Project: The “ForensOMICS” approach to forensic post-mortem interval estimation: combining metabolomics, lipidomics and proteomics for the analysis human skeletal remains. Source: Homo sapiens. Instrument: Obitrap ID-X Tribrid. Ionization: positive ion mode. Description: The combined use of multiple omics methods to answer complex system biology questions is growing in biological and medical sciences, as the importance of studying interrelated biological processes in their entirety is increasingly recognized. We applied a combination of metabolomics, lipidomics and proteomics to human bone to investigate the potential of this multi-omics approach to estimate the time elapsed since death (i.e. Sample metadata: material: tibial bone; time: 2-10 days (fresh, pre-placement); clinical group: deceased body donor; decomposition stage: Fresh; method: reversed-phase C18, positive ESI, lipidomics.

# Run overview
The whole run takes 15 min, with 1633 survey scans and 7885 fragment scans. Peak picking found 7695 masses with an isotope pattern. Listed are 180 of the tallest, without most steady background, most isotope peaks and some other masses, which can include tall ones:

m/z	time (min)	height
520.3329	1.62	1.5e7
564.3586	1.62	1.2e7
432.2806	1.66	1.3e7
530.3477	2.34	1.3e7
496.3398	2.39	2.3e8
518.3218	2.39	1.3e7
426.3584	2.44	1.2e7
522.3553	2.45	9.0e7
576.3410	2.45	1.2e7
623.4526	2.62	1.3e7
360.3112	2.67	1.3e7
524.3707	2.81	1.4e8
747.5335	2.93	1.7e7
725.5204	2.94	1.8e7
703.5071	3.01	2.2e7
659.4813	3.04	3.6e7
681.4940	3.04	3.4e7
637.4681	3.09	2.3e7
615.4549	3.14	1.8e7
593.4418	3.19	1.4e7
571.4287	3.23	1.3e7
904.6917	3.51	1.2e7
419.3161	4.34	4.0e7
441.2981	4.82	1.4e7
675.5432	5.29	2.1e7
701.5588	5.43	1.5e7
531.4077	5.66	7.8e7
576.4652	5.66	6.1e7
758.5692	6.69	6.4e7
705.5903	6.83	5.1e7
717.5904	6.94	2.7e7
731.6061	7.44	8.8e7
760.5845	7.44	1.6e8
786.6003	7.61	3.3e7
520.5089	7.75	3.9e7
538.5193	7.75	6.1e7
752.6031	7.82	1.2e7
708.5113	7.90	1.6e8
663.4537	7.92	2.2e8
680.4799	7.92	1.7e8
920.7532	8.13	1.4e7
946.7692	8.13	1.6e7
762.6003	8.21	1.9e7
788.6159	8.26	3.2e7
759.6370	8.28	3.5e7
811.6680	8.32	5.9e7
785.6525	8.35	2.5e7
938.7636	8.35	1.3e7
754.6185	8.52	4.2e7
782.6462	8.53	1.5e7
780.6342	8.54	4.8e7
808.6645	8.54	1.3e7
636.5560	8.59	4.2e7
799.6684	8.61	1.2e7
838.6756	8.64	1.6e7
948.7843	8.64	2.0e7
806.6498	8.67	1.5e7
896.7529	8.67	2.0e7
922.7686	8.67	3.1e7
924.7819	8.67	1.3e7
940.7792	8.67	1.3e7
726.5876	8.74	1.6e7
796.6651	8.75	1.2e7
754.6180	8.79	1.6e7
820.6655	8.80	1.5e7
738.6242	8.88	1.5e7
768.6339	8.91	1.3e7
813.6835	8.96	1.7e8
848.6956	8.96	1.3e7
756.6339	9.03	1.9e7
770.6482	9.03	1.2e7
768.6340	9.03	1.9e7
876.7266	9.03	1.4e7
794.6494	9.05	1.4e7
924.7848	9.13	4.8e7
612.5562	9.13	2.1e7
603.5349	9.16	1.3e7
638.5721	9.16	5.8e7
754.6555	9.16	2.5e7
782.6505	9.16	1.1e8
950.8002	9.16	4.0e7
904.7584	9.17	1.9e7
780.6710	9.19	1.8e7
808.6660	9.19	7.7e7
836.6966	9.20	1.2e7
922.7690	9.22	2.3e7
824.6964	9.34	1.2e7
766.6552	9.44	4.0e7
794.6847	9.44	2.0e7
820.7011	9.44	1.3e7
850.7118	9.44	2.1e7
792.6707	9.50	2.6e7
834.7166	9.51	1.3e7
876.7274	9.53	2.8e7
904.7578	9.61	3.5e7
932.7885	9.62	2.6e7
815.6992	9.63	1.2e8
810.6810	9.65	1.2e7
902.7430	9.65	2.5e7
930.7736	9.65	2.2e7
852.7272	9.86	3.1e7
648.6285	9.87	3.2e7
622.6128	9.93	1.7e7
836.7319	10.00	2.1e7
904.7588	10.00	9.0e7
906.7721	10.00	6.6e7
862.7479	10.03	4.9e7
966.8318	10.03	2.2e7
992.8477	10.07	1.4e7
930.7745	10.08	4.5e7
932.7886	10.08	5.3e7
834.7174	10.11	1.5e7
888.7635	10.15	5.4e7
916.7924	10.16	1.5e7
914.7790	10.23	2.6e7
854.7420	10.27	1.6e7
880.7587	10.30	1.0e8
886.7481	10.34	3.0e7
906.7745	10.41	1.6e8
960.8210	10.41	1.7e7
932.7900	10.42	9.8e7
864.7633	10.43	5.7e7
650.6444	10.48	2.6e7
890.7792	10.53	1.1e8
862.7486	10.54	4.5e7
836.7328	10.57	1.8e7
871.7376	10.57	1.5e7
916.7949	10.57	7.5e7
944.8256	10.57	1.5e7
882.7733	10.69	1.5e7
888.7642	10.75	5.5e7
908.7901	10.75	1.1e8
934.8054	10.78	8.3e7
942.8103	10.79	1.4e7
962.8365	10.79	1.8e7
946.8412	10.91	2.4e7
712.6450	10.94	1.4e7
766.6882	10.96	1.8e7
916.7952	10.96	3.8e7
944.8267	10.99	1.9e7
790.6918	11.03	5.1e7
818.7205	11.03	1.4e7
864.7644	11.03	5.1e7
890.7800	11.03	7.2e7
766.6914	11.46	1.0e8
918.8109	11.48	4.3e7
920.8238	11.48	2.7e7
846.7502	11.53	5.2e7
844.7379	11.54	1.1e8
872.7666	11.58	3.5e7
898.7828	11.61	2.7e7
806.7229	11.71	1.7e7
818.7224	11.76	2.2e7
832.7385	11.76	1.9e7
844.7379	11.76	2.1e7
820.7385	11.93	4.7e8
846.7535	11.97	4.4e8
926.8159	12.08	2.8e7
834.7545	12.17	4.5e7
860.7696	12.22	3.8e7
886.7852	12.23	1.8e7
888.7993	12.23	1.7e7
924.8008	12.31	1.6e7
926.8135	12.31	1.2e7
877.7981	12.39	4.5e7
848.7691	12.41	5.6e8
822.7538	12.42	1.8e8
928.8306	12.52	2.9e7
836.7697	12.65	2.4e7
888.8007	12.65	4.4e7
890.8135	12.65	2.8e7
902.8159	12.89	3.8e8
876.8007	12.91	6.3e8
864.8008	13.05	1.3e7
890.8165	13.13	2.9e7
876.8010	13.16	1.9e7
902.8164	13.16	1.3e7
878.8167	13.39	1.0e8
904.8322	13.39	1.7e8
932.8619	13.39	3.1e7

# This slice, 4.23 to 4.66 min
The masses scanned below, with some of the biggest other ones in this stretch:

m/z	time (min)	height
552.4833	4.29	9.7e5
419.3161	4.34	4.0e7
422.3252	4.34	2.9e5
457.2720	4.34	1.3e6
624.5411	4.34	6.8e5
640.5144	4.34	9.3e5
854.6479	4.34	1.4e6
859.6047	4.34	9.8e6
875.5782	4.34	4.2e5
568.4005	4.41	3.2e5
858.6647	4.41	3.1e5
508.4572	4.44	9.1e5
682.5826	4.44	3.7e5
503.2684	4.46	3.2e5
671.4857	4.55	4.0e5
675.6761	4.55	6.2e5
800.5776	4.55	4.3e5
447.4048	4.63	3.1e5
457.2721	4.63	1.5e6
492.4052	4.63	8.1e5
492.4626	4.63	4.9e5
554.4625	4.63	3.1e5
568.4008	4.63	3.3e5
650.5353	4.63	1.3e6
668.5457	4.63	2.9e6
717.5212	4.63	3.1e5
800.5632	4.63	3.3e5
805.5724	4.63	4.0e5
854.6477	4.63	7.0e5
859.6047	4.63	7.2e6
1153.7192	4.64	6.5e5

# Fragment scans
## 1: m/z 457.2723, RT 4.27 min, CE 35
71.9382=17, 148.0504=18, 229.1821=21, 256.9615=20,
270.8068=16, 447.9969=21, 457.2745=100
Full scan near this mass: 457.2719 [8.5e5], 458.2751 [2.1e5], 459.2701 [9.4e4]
Tentative composition C26H42KO4+. This ion alone may not settle the call.

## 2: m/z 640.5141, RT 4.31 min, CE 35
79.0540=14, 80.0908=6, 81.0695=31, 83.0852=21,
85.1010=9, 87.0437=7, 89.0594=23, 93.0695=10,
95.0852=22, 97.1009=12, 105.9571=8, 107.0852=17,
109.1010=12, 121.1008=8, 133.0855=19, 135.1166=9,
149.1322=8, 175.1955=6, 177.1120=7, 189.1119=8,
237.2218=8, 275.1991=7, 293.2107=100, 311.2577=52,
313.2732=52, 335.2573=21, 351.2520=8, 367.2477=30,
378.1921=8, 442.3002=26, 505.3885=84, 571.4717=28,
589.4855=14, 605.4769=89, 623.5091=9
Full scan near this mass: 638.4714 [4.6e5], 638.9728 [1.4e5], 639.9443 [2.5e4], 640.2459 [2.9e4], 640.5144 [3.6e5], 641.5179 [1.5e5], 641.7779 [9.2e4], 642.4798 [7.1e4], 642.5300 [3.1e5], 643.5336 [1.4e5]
Likely formula C37H66O7 ([M+NH4]+, ion C37H70NO7+). Estimated probability 0.87.
Assigned peaks: 605.4769 C37H65O6+ | 367.2477 C21H35O5+ | 351.2520 C21H35O4+ | 335.2573 C21H35O3+ | 313.2732 C19H37O3+ | 311.2577 C19H35O3+ | 293.2107 C18H29O3+ | 275.1991 C18H27O2+ | 237.2218 C16H29O+ | 189.1119 C9H17O4+ | 149.1322 C11H17+ | 135.1166 C10H15+ | 121.1008 C9H13+ | 109.1010 C8H13+ | 107.0852 C8H11+ | 97.1009 C7H13+ | 95.0852 C7H11+ | 93.0695 C7H9+ | 87.0437 C4H7O2+ | 85.1010 C6H13+ | 83.0852 C6H11+ | 81.0695 C6H9+ | 79.0540 C6H7+

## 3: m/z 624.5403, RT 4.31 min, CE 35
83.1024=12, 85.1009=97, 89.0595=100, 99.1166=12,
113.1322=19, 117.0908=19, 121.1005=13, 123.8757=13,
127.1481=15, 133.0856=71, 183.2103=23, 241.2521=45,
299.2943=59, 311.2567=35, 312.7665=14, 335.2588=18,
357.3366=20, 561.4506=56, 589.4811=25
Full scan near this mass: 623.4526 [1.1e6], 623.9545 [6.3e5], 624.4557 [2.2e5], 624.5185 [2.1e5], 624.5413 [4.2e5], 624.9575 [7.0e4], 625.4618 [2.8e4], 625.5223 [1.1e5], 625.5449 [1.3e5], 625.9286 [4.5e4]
Tentative composition C34H74NO8+. This scan alone may not settle the call. Estimated probability 0.70. The spectrum may be mixed.
Possible structures for C34H70O8 [M+NH4]+ (probability): 0.10 CCCCCCCCCCOCCOCCOCCOCCOCCOCCOCCOCCCCCCCCCC | 0.90 not listed
Assigned peaks: 311.2567 C19H35O3+ | 299.2943 C19H39O2+ | 241.2521 C16H33O+ | 183.2103 C13H27+ | 127.1481 C9H19+ | 121.1005 C9H13+ | 117.0908 C6H13O2+ | 113.1322 C8H17+ | 99.1166 C7H15+ | 85.1009 C6H13+

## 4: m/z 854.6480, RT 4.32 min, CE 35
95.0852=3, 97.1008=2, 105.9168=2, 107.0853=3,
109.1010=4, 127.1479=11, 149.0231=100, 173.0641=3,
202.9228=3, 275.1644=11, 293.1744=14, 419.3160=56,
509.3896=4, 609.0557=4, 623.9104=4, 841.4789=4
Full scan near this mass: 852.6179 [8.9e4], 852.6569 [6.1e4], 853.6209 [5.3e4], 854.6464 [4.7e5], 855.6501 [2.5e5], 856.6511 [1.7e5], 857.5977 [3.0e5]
Tentative composition C52H88NO8+. This ion alone may not settle the call. Estimated probability 0.81.
Assigned peaks: 419.3160 C26H43O4+ | 293.1744 C17H25O4+ | 275.1644 C17H23O3+ | 149.0231 C8H5O3+ | 127.1479 C9H19+

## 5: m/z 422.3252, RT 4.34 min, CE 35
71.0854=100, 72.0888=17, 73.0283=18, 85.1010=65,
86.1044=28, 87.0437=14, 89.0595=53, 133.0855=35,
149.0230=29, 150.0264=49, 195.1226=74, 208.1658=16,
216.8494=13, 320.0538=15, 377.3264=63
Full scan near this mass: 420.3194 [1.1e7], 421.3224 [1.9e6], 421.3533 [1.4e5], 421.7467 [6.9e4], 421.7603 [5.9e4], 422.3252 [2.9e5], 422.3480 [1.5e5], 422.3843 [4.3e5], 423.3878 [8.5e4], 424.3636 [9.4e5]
Low-mass fragments fit 133.0855 C6H13O3+, 89.0595 C4H9O2+, 87.0437 C4H7O2+, 85.1010 C6H13+, 73.0283 C3H5O2+, 71.0854 C5H11+. The spectrum may be mixed.

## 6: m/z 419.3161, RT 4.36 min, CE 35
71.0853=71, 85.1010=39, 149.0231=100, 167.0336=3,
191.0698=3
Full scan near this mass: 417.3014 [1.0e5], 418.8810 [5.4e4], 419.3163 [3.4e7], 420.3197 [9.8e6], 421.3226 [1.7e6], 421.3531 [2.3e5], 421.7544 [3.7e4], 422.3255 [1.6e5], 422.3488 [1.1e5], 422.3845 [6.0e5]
Comes out with scan 1, and the two masses fit one molecule, C26H42O4, as [M+K]+ there and [M+H]+ here. The ion is then C26H43O4+.
Assigned peaks: 149.0231 C8H5O3+ | 85.1010 C6H13+ | 71.0853 C5H11+

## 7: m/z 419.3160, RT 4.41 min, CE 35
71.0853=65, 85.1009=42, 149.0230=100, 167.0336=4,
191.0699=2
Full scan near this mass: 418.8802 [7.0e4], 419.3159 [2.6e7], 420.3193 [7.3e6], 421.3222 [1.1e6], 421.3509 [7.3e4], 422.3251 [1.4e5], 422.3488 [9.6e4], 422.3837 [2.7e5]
Appears at about the same time as scan 1, and together they fit one molecule, C26H42O4, as [M+K]+ there and [M+H]+ here. So this ion is probably C26H43O4+.
Assigned peaks: 167.0336 C8H7O4+ | 149.0230 C8H5O3+ | 85.1009 C6H13+ | 71.0853 C5H11+

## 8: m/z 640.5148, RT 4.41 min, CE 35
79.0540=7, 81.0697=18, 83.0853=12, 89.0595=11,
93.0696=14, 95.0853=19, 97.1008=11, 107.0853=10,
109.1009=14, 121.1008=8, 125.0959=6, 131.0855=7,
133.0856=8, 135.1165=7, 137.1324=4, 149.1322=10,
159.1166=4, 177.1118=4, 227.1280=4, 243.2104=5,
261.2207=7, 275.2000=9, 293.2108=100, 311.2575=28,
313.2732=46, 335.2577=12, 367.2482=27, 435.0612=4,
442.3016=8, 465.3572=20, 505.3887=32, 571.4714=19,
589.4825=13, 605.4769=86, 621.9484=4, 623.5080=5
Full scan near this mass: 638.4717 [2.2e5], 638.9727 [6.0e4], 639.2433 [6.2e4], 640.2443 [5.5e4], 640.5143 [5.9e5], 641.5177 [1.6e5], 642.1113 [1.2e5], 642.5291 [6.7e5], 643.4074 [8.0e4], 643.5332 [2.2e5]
Tentative composition C37H70NO7+. Estimated probability 0.88.
Assigned peaks: 605.4769 C37H65O6+ | 465.3572 C28H49O5+ | 367.2482 C21H35O5+ | 335.2577 C21H35O3+ | 313.2732 C19H37O3+ | 311.2575 C19H35O3+ | 293.2108 C18H29O3+ | 275.2000 C18H27O2+ | 261.2207 C18H29O+ | 243.2104 C18H27+ | 159.1166 C12H15+ | 149.1322 C11H17+ | 137.1324 C10H17+ | 135.1165 C10H15+ | 131.0855 C10H11+ | 125.0959 C8H13O+ | 121.1008 C9H13+ | 109.1009 C8H13+ | 107.0853 C8H11+ | 97.1008 C7H13+ | 95.0853 C7H11+ | 93.0696 C7H9+ | 83.0853 C6H11+ | 81.0697 C6H9+ | 79.0540 C6H7+

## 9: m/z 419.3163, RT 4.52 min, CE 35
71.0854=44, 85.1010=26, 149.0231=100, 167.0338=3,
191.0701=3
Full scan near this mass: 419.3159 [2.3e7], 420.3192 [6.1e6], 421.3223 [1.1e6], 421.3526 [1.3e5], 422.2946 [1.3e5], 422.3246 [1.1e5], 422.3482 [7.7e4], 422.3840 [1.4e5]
This mass peaks at the same time as that of scan 1, and the two masses fit one molecule, C26H42O4, as [M+K]+ there and [M+H]+ here. The ion is then C26H43O4+.
Assigned peaks: 149.0231 C8H5O3+ | 85.1010 C6H13+ | 71.0854 C5H11+

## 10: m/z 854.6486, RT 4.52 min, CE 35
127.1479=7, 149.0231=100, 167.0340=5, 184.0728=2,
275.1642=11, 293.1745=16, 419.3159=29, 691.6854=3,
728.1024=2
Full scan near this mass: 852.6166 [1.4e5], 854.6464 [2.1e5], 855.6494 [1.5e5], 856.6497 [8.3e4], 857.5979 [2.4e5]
Tentative composition C52H88NO8+. This ion alone may not settle the call. Estimated probability 0.56.
Assigned peaks: 419.3159 C26H43O4+ | 293.1745 C17H25O4+ | 275.1642 C17H23O3+ | 167.0340 C8H7O4+ | 149.0231 C8H5O3+ | 127.1479 C9H19+

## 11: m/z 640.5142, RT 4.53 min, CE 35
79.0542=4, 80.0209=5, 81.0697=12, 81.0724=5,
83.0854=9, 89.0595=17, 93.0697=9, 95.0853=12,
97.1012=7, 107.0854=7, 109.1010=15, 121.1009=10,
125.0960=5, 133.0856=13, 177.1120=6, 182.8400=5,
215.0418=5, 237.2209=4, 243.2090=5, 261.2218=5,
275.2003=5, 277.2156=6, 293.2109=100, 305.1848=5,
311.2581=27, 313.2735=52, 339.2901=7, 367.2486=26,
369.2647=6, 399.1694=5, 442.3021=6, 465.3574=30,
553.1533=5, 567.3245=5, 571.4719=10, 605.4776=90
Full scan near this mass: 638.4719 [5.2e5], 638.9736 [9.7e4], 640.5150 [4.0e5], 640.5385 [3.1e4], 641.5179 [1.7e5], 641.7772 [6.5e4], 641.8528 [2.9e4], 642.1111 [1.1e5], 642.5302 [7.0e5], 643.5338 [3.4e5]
Likely formula C37H66O7 ([M+NH4]+, ion C37H70NO7+). Estimated probability 0.86.
Assigned peaks: 605.4776 C37H65O6+ | 465.3574 C28H49O5+ | 367.2486 C21H35O5+ | 313.2735 C19H37O3+ | 311.2581 C19H35O3+ | 293.2109 C18H29O3+ | 277.2156 C18H29O2+ | 275.2003 C18H27O2+ | 237.2209 C16H29O+ | 125.0960 C8H13O+ | 121.1009 C9H13+ | 109.1010 C8H13+ | 107.0854 C8H11+ | 97.1012 C7H13+ | 95.0853 C7H11+ | 93.0697 C7H9+ | 83.0854 C6H11+ | 81.0697 C6H9+ | 79.0542 C6H7+

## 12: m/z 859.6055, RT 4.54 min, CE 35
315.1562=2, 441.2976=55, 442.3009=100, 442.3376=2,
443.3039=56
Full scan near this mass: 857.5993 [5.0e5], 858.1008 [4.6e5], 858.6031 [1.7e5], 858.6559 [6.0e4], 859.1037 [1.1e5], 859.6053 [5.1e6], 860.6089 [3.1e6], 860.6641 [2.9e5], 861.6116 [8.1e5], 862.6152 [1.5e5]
Appears at about the same time as scan 9, and the two masses fit one molecule, C26H42O4, as [M+H]+ there and [2M+Na]+ here. So this ion is probably C52H84NaO8+.

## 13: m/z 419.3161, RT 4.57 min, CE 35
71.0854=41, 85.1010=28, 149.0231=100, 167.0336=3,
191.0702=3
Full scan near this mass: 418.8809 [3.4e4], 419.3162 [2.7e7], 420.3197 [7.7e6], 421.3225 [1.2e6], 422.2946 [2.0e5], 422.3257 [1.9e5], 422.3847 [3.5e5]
This mass peaks at the same time as that of scan 1, and together they fit one molecule, C26H42O4, as [M+K]+ there and [M+H]+ here. The ion is then C26H43O4+.
Assigned peaks: 149.0231 C8H5O3+ | 85.1010 C6H13+ | 71.0854 C5H11+

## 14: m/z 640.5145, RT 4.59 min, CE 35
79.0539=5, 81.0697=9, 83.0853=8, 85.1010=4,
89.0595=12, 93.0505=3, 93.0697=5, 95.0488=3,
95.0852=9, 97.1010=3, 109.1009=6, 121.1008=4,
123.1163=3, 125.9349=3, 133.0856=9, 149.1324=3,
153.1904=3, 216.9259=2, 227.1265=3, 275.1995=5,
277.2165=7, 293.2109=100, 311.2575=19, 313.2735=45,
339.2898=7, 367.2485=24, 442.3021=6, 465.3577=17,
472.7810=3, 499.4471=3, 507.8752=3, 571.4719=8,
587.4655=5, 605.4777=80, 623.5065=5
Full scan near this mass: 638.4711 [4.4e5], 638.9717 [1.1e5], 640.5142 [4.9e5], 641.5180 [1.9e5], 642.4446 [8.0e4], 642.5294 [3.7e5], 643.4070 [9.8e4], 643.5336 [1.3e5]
Tentative composition C37H70NO7+. Estimated probability 0.88.
Assigned peaks: 605.4777 C37H65O6+ | 587.4655 C37H63O5+ | 465.3577 C28H49O5+ | 367.2485 C21H35O5+ | 339.2898 C21H39O3+ | 313.2735 C19H37O3+ | 311.2575 C19H35O3+ | 293.2109 C18H29O3+ | 277.2165 C18H29O2+ | 275.1995 C18H27O2+ | 109.1009 C8H13+ | 95.0852 C7H11+ | 93.0697 C7H9+ | 83.0853 C6H11+ | 81.0697 C6H9+ | 79.0539 C6H7+

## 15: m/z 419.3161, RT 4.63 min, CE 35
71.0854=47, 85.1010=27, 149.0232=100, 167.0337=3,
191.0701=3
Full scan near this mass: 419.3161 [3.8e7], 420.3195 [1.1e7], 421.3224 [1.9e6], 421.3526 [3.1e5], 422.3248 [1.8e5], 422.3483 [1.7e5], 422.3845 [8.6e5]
This mass peaks at the same time as that of scan 1, and together they fit one molecule, C26H42O4, as [M+K]+ there and [M+H]+ here. That would make the ion C26H43O4+.
Assigned peaks: 149.0232 C8H5O3+ | 85.1010 C6H13+ | 71.0854 C5H11+

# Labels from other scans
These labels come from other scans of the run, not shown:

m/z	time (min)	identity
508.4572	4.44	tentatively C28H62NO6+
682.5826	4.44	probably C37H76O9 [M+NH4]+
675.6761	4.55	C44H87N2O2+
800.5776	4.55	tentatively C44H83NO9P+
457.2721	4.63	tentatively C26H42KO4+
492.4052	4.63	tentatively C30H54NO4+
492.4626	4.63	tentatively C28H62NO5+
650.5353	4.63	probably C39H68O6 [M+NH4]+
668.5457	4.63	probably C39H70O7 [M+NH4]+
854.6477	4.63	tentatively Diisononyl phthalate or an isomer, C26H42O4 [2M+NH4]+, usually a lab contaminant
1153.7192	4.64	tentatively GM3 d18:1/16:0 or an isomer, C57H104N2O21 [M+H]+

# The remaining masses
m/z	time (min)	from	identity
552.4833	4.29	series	probably a PEG-type polymer or detergent, in a series with steps of C2H4O
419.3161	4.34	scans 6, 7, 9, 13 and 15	probably C26H42O4 [M+H]+
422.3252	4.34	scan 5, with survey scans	probably an isotope peak of 419.3161
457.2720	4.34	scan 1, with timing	probably [M+K]+ of the molecule that gives 419.3161 (C26H42O4)
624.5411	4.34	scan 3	tentatively C34H74NO8+ (the spectrum may be mixed)
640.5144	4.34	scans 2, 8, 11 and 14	probably C37H66O7 [M+NH4]+
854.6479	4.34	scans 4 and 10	tentatively C52H88NO8+
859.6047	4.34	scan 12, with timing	probably [2M+Na]+ of the molecule that gives 419.3161 (C26H42O4)
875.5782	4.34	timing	probably [2M+K]+ of the molecule that gives 419.3161 (C26H42O4)
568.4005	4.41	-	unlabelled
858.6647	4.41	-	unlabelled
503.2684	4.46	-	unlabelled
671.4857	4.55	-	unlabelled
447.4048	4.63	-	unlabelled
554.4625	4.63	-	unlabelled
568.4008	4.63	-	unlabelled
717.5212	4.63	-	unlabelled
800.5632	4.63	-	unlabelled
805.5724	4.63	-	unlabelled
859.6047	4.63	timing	probably [2M+Na]+ of the molecule that gives 854.6477 (tentatively Diisononyl phthalate or an isomer), usually a lab contaminant

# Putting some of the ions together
- At 4.34 min, 4 masses probably come from one molecule, C26H42O4: 419.3161 [M+H]+, 457.2720 [M+K]+, 859.6047 [2M+Na]+ and 875.5782 [2M+K]+.
- At 4.63 min, 2 masses probably come from one molecule, tentatively Diisononyl phthalate or an isomer (C26H42O4), usually a lab contaminant: 854.6477 [2M+NH4]+ and 859.6047 [2M+Na]+.